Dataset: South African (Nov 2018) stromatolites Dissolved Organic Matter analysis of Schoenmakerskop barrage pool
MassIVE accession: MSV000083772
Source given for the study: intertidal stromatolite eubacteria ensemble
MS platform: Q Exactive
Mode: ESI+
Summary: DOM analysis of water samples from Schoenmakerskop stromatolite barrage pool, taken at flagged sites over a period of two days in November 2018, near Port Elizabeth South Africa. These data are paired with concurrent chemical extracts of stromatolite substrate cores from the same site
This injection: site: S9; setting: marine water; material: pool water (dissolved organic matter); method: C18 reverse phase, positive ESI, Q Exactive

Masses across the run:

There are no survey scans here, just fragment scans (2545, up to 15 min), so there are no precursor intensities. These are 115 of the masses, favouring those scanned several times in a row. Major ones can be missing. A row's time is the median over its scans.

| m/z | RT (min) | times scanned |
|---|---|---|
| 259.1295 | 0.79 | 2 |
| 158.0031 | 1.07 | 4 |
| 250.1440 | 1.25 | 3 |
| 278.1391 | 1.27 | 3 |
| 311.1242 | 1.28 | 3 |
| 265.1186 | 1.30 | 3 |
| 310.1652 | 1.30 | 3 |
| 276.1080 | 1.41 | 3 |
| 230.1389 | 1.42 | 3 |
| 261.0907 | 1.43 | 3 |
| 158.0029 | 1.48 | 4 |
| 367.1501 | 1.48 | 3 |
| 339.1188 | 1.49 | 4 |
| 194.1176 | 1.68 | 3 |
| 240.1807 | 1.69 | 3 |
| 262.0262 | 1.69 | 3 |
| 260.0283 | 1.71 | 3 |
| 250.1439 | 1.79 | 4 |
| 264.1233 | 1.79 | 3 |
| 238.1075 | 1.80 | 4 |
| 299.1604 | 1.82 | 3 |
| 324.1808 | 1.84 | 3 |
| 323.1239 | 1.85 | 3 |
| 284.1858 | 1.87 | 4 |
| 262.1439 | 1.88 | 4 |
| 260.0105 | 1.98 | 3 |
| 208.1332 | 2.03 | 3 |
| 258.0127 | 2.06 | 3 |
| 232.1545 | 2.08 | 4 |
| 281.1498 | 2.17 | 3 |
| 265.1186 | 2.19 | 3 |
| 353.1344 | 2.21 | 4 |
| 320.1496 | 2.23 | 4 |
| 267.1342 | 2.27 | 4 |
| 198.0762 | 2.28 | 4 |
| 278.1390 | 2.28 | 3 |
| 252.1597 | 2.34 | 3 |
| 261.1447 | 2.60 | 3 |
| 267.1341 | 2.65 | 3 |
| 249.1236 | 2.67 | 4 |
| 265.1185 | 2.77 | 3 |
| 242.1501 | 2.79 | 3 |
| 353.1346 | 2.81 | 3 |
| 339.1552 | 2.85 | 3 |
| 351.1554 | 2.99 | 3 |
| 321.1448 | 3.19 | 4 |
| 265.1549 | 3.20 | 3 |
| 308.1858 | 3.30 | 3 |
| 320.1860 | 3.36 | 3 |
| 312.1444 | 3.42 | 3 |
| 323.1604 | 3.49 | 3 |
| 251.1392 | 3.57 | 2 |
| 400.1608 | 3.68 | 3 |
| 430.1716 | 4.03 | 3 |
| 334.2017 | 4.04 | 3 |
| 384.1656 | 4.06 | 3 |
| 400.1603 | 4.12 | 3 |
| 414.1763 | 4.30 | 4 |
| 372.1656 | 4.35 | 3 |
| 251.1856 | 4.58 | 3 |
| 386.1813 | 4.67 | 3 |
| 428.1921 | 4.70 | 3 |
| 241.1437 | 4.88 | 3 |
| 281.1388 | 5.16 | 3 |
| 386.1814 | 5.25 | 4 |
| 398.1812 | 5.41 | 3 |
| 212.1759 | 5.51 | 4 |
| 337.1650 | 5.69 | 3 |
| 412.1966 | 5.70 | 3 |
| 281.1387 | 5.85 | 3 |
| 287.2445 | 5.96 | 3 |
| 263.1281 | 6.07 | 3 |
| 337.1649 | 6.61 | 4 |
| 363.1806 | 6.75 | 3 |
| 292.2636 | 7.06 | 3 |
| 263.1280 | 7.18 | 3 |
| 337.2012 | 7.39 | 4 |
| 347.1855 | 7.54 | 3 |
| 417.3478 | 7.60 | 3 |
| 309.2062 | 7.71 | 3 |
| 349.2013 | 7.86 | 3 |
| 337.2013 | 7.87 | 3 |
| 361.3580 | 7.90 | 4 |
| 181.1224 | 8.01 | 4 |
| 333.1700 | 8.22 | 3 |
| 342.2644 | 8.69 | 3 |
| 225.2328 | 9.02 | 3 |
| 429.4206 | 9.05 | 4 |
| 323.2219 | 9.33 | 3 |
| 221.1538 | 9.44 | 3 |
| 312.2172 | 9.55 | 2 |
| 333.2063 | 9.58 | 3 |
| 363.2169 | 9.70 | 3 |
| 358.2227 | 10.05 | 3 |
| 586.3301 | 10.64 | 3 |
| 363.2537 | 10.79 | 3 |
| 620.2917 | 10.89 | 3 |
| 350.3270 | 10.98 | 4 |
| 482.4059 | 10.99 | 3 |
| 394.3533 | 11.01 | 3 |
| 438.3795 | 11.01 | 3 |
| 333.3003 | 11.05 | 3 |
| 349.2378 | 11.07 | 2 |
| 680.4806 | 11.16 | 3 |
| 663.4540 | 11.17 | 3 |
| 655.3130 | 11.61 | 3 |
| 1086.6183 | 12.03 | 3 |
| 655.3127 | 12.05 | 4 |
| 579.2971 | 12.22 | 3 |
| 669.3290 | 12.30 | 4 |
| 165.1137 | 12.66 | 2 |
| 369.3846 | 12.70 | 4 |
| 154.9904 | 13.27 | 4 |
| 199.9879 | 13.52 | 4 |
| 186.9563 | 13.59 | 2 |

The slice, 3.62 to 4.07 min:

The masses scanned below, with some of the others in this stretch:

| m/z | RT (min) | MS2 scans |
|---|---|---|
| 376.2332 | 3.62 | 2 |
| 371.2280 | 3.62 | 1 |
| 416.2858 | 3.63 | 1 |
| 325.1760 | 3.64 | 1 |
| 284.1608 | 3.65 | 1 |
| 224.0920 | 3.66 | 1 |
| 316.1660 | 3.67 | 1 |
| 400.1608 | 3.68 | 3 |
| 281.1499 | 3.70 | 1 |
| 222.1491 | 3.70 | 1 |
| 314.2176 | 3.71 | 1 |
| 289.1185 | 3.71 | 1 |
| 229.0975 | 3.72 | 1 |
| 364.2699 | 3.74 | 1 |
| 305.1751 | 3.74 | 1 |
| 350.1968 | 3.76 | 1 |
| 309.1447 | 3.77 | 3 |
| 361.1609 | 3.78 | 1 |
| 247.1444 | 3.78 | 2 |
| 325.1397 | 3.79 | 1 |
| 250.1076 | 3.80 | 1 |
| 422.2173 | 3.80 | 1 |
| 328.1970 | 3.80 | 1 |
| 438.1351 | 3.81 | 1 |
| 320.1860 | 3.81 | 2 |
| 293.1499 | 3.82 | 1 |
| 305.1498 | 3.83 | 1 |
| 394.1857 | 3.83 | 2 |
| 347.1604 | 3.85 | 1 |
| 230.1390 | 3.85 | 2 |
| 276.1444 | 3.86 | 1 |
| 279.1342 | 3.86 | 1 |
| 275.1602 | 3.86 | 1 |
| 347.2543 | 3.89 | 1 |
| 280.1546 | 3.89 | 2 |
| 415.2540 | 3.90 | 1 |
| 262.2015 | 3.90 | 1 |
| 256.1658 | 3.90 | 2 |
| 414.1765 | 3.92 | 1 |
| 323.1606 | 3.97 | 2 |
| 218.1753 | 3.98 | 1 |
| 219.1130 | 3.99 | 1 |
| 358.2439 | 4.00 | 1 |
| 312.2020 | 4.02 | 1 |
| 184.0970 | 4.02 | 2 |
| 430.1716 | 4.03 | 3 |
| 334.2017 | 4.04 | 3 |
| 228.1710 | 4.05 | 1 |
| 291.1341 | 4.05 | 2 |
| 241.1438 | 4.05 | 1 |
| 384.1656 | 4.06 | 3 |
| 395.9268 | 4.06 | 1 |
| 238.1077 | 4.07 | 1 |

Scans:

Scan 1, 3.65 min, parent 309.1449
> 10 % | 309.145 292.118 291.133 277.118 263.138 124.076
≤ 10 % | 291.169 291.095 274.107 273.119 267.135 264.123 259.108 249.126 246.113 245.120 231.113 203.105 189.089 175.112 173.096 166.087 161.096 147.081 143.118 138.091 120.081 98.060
Ion C15H21N2O5+, likely [M+H]+ of C15H20N2O5; structure open. Estimated probability 0.74.
Peak formulas, by exact mass: m/z 98.060 C5H8NO+ | m/z 120.081 C8H10N+ | m/z 124.076 C7H10NO+ | m/z 138.091 C8H12NO+ | m/z 143.118 C7H15N2O+ | m/z 147.081 C10H11O+ | m/z 161.096 C11H13O+ | m/z 166.087 C9H12NO2+ | m/z 173.096 C12H13O+ | m/z 175.112 C12H15O+ | m/z 231.113 C13H15N2O2+ (loss of C2H6O3) | m/z 246.113 C14H16NO3+ (loss of CH5NO2) | m/z 259.108 C14H15N2O3+ | m/z 263.138 C14H19N2O3+ (loss of CH2O2) | m/z 264.123 C14H18NO4+ (loss of CH3NO) | m/z 267.135 C13H19N2O4+ (loss of C2H2O) | m/z 274.107 C15H16NO4+ (loss of H2O + NH3) | m/z 277.118 C14H17N2O4+ (loss of CH4O) | m/z 291.133 C15H19N2O4+ (loss of H2O) | m/z 292.118 C15H18NO5+ (loss of NH3) | m/z 309.145 C15H21N2O5+ precursor

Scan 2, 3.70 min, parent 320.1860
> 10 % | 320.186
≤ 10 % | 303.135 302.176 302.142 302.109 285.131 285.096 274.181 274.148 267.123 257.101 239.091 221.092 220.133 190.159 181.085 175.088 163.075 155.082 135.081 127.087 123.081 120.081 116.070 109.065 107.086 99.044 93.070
Ion C18H26NO4+, likely [M+H]+ of C18H25NO4; structure open.

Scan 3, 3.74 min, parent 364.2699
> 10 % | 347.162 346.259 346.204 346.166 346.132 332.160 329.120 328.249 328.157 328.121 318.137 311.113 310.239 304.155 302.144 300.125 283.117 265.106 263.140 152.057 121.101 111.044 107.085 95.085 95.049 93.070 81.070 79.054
Best ion formula, uncertain: C18H38NO6+.

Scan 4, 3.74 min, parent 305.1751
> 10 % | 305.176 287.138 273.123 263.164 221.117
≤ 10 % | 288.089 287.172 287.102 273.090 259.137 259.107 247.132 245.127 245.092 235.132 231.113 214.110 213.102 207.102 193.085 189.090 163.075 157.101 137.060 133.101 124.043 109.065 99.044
Best ion formula, uncertain: C18H25O4+. The call may need more than this one scan.

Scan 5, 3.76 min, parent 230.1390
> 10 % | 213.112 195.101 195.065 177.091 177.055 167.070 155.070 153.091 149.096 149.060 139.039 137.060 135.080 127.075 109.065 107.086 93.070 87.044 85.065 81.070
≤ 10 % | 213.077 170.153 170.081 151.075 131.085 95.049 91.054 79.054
Ion C11H20NO4+, likely [M+NH4]+ of C11H16O4; structure open. Estimated probability 0.99.
Peak formulas, by exact mass: m/z 79.054 C6H7+ | m/z 81.070 C6H9+ | m/z 85.065 C5H9O+ | m/z 87.044 C4H7O2+ | m/z 91.054 C7H7+ | m/z 93.070 C7H9+ | m/z 95.049 C6H7O+ | m/z 107.086 C8H11+ | m/z 109.065 C7H9O+ | m/z 127.075 C7H11O2+ | m/z 131.085 C10H11+ | m/z 135.080 C9H11O+ | m/z 137.060 C8H9O2+ | m/z 149.060 C9H9O2+ | m/z 149.096 C10H13O+ | m/z 151.075 C9H11O2+ | m/z 153.091 C9H13O2+ (loss of C2H7NO2) | m/z 155.070 C8H11O3+ (loss of C3H9NO) | m/z 167.070 C9H11O3+ | m/z 170.081 C8H12NO3+ (loss of C3H8O) | m/z 177.091 C11H13O2+ (loss of 2 H2O + NH3) | m/z 195.101 C11H15O3+ (loss of H2O + NH3) | m/z 213.112 C11H17O4+ (loss of NH3)

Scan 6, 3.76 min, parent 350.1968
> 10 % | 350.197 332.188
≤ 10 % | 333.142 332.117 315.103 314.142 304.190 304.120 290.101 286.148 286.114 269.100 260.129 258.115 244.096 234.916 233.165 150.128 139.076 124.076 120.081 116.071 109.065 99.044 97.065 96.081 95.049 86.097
Best ion formula, uncertain: C19H28NO5+. A better scan would help confirm this.

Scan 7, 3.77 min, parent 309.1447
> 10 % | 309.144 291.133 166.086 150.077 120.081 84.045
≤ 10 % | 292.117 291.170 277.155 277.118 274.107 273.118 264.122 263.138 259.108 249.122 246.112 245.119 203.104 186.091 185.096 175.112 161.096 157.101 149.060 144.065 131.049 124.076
Ion C15H21N2O5+, likely [M+H]+ of C15H20N2O5; structure open.

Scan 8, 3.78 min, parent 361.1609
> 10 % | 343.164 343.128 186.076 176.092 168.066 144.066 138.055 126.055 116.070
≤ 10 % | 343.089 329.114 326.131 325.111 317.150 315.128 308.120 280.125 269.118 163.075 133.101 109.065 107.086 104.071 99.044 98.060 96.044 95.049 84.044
By mass alone: 168.066 C8H10NO3+, 144.066 C6H10NO3+, 138.055 C7H8NO2+, 133.101 C10H13+, 126.055 C6H8NO2+, 116.070 C5H10NO2+, 107.086 C8H11+, 98.060 C5H8NO+, 96.044 C5H6NO+, 95.049 C6H7O+, 84.044 C4H6NO+. Tentative formulas, best first: C15H25N2O8+, score 0.44. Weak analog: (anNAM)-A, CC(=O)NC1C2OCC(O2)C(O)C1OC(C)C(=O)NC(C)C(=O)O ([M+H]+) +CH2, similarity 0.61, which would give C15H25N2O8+.

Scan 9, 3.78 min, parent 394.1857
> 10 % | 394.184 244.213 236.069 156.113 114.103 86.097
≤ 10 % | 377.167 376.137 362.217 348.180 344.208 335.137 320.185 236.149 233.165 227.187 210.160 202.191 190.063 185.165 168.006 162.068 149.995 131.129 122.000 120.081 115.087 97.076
By mass alone: 156.113 C7H14N3O+, 114.103 C5H12N3+, 86.097 C5H12N+. Tentative formulas, best first: C15H29ClN5O5+, score 0.11.

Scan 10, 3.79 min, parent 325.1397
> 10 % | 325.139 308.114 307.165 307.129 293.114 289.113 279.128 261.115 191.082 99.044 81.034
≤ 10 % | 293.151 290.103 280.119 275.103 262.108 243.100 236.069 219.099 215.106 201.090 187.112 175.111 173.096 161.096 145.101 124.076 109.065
[M+H]+ of C15H20N2O6; probably Quinoxalinedione + 2Methyl +, Cc1cc2[nH]c(=O)c(=O)n(CC(O)C(O)C(O)CO)c2cc1C or a near isomer. Estimated probability 0.77.
Candidates for C15H20N2O6 [M+H]+, with the chance of each: Quinoxalinedione + 2Methyl +, Cc1cc2[nH]c(=O)c(=O)n(CC(O)C(O)C(O)CO)c2cc1C: 27% | none of these: 73%
Peak formulas, by exact mass: m/z 81.034 C5H5O+ | m/z 99.044 C5H7O2+ | m/z 109.065 C7H9O+ | m/z 124.076 C7H10NO+ | m/z 145.101 C11H13+ | m/z 161.096 C11H13O+ | m/z 173.096 C12H13O+ | m/z 187.112 C13H15O+ | m/z 191.082 C10H11N2O2+ | m/z 201.090 C13H13O2+ | m/z 215.106 C14H15O2+ | m/z 262.108 C14H16NO4+ (loss of CH5NO2) | m/z 275.103 C14H15N2O4+ | m/z 280.119 C14H18NO5+ (loss of CH3NO) | m/z 293.114 C14H17N2O5+ (loss of CH4O) | m/z 307.129 C15H19N2O5+ (loss of H2O) | m/z 325.139 C15H21N2O6+ precursor

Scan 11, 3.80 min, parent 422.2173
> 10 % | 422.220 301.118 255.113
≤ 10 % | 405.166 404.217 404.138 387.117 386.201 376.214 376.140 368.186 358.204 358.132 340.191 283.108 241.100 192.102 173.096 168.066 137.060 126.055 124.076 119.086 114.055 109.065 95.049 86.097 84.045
Best ion formula, uncertain: C22H32NO7+.

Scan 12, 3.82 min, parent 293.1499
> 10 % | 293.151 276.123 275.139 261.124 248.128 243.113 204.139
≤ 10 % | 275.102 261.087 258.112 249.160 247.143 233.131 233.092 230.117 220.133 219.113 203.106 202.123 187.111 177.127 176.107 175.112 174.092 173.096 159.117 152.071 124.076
The ion is C15H21N2O4+. Estimated probability 0.99.
Peak formulas, by exact mass: m/z 124.076 C7H10NO+ | m/z 152.071 C8H10NO2+ | m/z 159.117 C12H15+ | m/z 173.096 C12H13O+ | m/z 174.092 C11H12NO+ | m/z 175.112 C12H15O+ | m/z 176.107 C11H14NO+ | m/z 177.127 C12H17O+ | m/z 187.111 C13H15O+ | m/z 202.123 C13H16NO+ (loss of C2H5NO3) | m/z 203.106 C13H15O2+ (loss of C2H6N2O2) | m/z 204.139 C13H18NO+ (loss of C2H3NO3) | m/z 219.113 C12H15N2O2+ (loss of C3H6O2) | m/z 220.133 C13H18NO2+ (loss of C2H3NO2) | m/z 230.117 C14H16NO2+ (loss of CH5NO2) | m/z 233.092 C12H13N2O3+ (loss of C3H8O) | m/z 243.113 C14H15N2O2+ | m/z 247.143 C14H19N2O2+ (loss of CH2O2) | m/z 248.128 C14H18NO3+ (loss of CH3NO) | m/z 249.160 C14H21N2O2+ (loss of CO2) | m/z 258.112 C15H16NO3+ (loss of H2O + NH3) | m/z 261.124 C14H17N2O3+ (loss of CH4O) | m/z 275.139 C15H19N2O3+ (loss of H2O) | m/z 276.123 C15H18NO4+ (loss of NH3) | m/z 293.151 C15H21N2O4+ precursor

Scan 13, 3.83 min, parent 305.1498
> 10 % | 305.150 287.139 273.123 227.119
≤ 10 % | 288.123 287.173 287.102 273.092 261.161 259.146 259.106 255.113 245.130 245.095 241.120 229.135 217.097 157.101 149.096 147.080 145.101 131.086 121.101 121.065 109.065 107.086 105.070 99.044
Ion C16H21N2O4+, likely [M+H]+ of C16H20N2O4; structure open. Estimated probability 0.89.
Peak formulas, by exact mass: m/z 99.044 C5H7O2+ | m/z 107.086 C8H11+ | m/z 227.119 C14H15N2O+ (loss of C2H6O3) | m/z 255.113 C15H15N2O2+ | m/z 261.161 C15H21N2O2+ (loss of CO2) | m/z 273.123 C15H17N2O3+ (loss of CH4O) | m/z 287.139 C16H19N2O3+ (loss of H2O) | m/z 305.150 C16H21N2O4+ precursor

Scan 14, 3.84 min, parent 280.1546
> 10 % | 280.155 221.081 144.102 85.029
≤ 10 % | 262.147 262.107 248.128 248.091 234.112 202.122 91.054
The ion is C15H22NO4+. Estimated probability 1.00.
Peak formulas, by exact mass: m/z 85.029 C4H5O2+ | m/z 91.054 C7H7+ | m/z 144.102 C7H14NO2+ | m/z 221.081 C12H13O4+ (loss of C3H9N) | m/z 280.155 C15H22NO4+ precursor

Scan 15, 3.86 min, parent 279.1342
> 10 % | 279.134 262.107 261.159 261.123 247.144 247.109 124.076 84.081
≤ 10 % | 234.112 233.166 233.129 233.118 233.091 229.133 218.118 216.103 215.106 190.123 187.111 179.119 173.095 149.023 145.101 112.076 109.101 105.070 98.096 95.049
Ion C14H19N2O4+, likely [M+H]+ of C14H18N2O4; structure open. Estimated probability 0.76.
Peak formulas, by exact mass: m/z 84.081 C5H10N+ | m/z 95.049 C6H7O+ | m/z 98.096 C6H12N+ | m/z 105.070 C8H9+ | m/z 109.101 C8H13+ | m/z 112.076 C6H10NO+ | m/z 124.076 C7H10NO+ | m/z 145.101 C11H13+ | m/z 149.023 C8H5O3+ | m/z 179.119 C10H15N2O+ | m/z 187.111 C13H15O+ (loss of CH4N2O3) | m/z 190.123 C12H16NO+ (loss of C2H3NO3) | m/z 218.118 C13H16NO2+ (loss of CH3NO2) | m/z 233.091 C12H13N2O3+ (loss of C2H6O) | m/z 233.129 C13H17N2O2+ (loss of CH2O2) | m/z 234.112 C13H16NO3+ (loss of CH3NO) | m/z 261.123 C14H17N2O3+ (loss of H2O) | m/z 262.107 C14H16NO4+ (loss of NH3) | m/z 279.134 C14H19N2O4+ precursor

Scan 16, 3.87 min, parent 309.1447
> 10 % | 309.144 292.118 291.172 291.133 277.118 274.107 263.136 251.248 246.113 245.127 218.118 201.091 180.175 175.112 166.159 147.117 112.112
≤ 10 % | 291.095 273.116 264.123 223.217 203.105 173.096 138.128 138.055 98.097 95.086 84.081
The ion is C15H21N2O5+. Estimated probability 0.99.
Peak formulas, by exact mass: m/z 84.081 C5H10N+ | m/z 95.086 C7H11+ | m/z 98.097 C6H12N+ | m/z 112.112 C7H14N+ | m/z 138.055 C7H8NO2+ | m/z 138.128 C9H16N+ | m/z 147.117 C11H15+ | m/z 173.096 C12H13O+ | m/z 175.112 C12H15O+ | m/z 201.091 C13H13O2+ | m/z 218.118 C13H16NO2+ (loss of C2H5NO3) | m/z 246.113 C14H16NO3+ (loss of CH5NO2) | m/z 264.123 C14H18NO4+ (loss of CH3NO) | m/z 274.107 C15H16NO4+ (loss of H2O + NH3) | m/z 277.118 C14H17N2O4+ (loss of CH4O) | m/z 291.133 C15H19N2O4+ (loss of H2O) | m/z 292.118 C15H18NO5+ (loss of NH3) | m/z 309.144 C15H21N2O5+ precursor

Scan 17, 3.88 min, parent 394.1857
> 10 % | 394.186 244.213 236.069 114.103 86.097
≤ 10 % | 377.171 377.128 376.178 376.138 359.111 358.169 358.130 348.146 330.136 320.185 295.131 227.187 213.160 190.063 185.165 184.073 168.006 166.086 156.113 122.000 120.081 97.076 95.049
By mass alone: 156.113 C7H14N3O+, 114.103 C5H12N3+, 86.097 C5H12N+. Tentative formulas, best first: C15H29ClN5O5+, score 0.09.

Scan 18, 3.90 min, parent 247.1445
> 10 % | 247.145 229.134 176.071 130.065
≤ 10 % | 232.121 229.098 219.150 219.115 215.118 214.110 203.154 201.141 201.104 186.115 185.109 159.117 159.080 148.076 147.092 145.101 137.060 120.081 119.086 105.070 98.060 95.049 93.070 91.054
The ion is C14H19N2O2+. Estimated probability 0.99.
Peak formulas, by exact mass: m/z 130.065 C9H8N+ | m/z 176.071 C10H10NO2+ (loss of C4H9N) | m/z 203.154 C13H19N2+ (loss of CO2) | m/z 229.134 C14H17N2O+ (loss of H2O) | m/z 247.145 C14H19N2O2+ precursor

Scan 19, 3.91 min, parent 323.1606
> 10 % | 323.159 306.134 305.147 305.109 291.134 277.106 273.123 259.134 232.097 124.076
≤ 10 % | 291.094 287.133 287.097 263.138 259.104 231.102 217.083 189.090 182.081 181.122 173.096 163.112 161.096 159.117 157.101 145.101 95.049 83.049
The ion is C16H23N2O5+. Estimated probability 0.97.
Peak formulas, by exact mass: m/z 83.049 C5H7O+ | m/z 95.049 C6H7O+ | m/z 124.076 C7H10NO+ | m/z 145.101 C11H13+ | m/z 157.101 C12H13+ | m/z 159.117 C12H15+ | m/z 161.096 C11H13O+ | m/z 163.112 C11H15O+ | m/z 173.096 C12H13O+ | m/z 181.122 C11H17O2+ | m/z 182.081 C9H12NO3+ | m/z 189.090 C12H13O2+ | m/z 231.102 C14H15O3+ (loss of C2H8N2O2) | m/z 232.097 C13H14NO3+ (loss of C3H9NO2) | m/z 273.123 C15H17N2O3+ | m/z 277.106 C15H17O5+ (loss of CH6N2) | m/z 291.134 C15H19N2O4+ (loss of CH4O) | m/z 306.134 C16H20NO5+ (loss of NH3) | m/z 323.159 C16H23N2O5+ precursor

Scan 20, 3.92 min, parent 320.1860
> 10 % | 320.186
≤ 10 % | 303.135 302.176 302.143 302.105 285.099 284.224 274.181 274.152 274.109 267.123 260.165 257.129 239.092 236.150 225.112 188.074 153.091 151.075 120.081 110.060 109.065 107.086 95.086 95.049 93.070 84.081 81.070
Ion C18H26NO4+, likely [M+H]+ of C18H25NO4; structure open. Estimated probability 0.77.
Candidates for C18H25NO4 [M+H]+, with the chance of each: COc1ccc(N(C)C(=O)CC2(CC(=O)O)CCCCC2)cc1: 29% | none of these: 71%
Peak formulas, by exact mass: m/z 81.070 C6H9+ | m/z 84.081 C5H10N+ | m/z 93.070 C7H9+ | m/z 95.049 C6H7O+ | m/z 95.086 C7H11+ | m/z 107.086 C8H11+ | m/z 109.065 C7H9O+ | m/z 110.060 C6H8NO+ | m/z 120.081 C8H10N+ | m/z 151.075 C9H11O2+ | m/z 153.091 C9H13O2+ | m/z 225.112 C12H17O4+ (loss of C6H9N) | m/z 260.165 C16H22NO2+ (loss of C2H4O2) | m/z 302.176 C18H24NO3+ (loss of H2O) | m/z 320.186 C18H26NO4+ precursor

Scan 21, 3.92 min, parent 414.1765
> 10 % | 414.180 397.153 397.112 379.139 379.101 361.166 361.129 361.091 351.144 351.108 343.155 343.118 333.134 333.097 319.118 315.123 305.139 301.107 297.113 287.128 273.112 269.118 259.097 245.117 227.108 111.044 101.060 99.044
The ion is C19H28NO9+. Estimated probability 1.00.
Peak formulas, by exact mass: m/z 99.044 C5H7O2+ | m/z 101.060 C5H9O2+ | m/z 111.044 C6H7O2+ | m/z 245.117 C15H17O3+ | m/z 269.118 C17H17O3+ | m/z 273.112 C16H17O4+ | m/z 287.128 C17H19O4+ | m/z 297.113 C18H17O4+ | m/z 301.107 C17H17O5+ | m/z 305.139 C17H21O5+ | m/z 315.123 C18H19O5+ | m/z 319.118 C17H19O6+ | m/z 333.097 C17H17O7+ | m/z 333.134 C18H21O6+ | m/z 343.118 C19H19O6+ | m/z 351.108 C17H19O8+ | m/z 351.144 C18H23O7+ (loss of CH5NO2) | m/z 361.129 C19H21O7+ (loss of 2 H2O + NH3) | m/z 379.139 C19H23O8+ (loss of H2O + NH3) | m/z 414.180 C19H28NO9+ precursor

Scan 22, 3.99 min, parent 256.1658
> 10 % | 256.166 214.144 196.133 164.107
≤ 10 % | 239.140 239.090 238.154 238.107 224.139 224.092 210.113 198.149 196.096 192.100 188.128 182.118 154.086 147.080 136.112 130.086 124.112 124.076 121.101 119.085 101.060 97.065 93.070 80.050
Ion C12H22N3O3+, likely [M+H]+ of C12H21N3O3; structure open. Estimated probability 0.86.
Peak formulas, by exact mass: m/z 80.050 C5H6N+ | m/z 101.060 C5H9O2+ | m/z 119.085 C9H11+ | m/z 130.086 C6H12NO2+ | m/z 164.107 C10H14NO+ (loss of C2H8N2O2) | m/z 182.118 C10H16NO2+ (loss of C2H6N2O) | m/z 196.096 C10H14NO3+ (loss of C2H8N2) | m/z 196.133 C11H18NO2+ (loss of CH4N2O) | m/z 214.144 C11H20NO3+ (loss of CH2N2) | m/z 256.166 C12H22N3O3+ precursor

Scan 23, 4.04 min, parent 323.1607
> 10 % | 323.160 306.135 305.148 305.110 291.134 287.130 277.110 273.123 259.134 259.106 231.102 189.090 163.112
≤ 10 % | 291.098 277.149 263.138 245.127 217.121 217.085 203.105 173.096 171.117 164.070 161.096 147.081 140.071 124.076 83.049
Best ion formula, uncertain: C16H23N2O5+. Estimated probability 0.81.
Peak formulas, by exact mass: m/z 83.049 C5H7O+ | m/z 124.076 C7H10NO+ | m/z 140.071 C7H10NO2+ | m/z 147.081 C10H11O+ | m/z 161.096 C11H13O+ | m/z 163.112 C11H15O+ | m/z 164.070 C9H10NO2+ | m/z 171.117 C13H15+ | m/z 173.096 C12H13O+ | m/z 189.090 C12H13O2+ | m/z 231.102 C14H15O3+ (loss of C2H8N2O2) | m/z 273.123 C15H17N2O3+ | m/z 291.134 C15H19N2O4+ (loss of CH4O) | m/z 306.135 C16H20NO5+ (loss of NH3) | m/z 323.160 C16H23N2O5+ precursor

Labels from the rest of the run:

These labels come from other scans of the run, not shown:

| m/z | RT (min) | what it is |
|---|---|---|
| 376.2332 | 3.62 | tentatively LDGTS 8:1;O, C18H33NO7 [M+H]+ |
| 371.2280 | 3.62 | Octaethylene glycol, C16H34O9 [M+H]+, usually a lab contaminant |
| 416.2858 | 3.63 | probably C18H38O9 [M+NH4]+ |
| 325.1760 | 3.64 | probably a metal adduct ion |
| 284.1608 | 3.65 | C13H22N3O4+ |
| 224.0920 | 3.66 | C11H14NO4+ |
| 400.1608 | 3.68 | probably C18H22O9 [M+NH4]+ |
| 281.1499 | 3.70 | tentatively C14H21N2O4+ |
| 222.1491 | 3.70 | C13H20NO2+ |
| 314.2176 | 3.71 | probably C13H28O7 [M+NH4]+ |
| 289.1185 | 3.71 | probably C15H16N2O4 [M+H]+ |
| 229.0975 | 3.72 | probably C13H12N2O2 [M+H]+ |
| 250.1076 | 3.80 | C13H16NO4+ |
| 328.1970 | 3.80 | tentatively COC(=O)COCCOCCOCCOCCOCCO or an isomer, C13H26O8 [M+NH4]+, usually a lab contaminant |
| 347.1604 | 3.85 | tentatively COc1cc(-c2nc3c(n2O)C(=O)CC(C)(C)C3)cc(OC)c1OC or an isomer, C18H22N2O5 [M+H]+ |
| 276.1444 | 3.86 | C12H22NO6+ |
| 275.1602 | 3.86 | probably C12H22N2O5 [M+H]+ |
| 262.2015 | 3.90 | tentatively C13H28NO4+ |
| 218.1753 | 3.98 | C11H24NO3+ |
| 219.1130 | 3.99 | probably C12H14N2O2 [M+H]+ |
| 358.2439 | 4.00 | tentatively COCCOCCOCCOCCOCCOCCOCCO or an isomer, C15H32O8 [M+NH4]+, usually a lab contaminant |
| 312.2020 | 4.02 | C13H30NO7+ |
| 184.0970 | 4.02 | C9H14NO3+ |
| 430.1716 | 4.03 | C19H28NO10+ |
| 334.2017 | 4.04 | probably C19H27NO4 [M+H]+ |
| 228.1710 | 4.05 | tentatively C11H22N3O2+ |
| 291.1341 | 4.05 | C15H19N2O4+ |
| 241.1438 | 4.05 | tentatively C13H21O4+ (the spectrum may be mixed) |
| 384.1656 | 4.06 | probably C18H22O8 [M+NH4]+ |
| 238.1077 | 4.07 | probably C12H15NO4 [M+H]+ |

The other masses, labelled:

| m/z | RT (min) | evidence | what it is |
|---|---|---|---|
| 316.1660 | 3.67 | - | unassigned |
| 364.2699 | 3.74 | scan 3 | tentatively C18H38NO6+ |
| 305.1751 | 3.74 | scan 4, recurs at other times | tentatively C18H25O4+ (perhaps background, or a peak's tail) |
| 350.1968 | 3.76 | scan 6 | tentatively C19H28NO5+ |
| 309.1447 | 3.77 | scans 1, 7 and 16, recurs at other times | probably C15H20N2O5 [M+H]+ (perhaps background, or a peak's tail) |
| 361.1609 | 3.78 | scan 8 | unassigned |
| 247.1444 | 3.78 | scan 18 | C14H19N2O2+ |
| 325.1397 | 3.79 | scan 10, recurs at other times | likely Quinoxalinedione + 2Methyl + or an isomer, C15H20N2O6 [M+H]+ (perhaps background, or a peak's tail) |
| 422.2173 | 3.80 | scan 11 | tentatively C22H32NO7+ |
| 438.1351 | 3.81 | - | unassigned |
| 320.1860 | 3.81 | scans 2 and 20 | probably C18H25NO4 [M+H]+ |
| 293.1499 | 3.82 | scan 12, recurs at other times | C15H21N2O4+ (perhaps background, or a peak's tail) |
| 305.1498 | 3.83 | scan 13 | probably C16H20N2O4 [M+H]+ |
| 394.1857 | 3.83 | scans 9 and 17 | unassigned |
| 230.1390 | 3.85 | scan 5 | probably C11H16O4 [M+NH4]+ |
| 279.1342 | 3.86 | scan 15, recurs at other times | probably C14H18N2O4 [M+H]+ (perhaps background, or a peak's tail) |
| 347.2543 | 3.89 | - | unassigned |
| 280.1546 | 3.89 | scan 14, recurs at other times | C15H22NO4+ (perhaps background, or a peak's tail) |
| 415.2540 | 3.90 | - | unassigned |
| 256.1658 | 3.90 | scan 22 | probably C12H21N3O3 [M+H]+ |
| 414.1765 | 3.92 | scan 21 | C19H28NO9+ |
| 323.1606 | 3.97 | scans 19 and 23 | C16H23N2O5+ |
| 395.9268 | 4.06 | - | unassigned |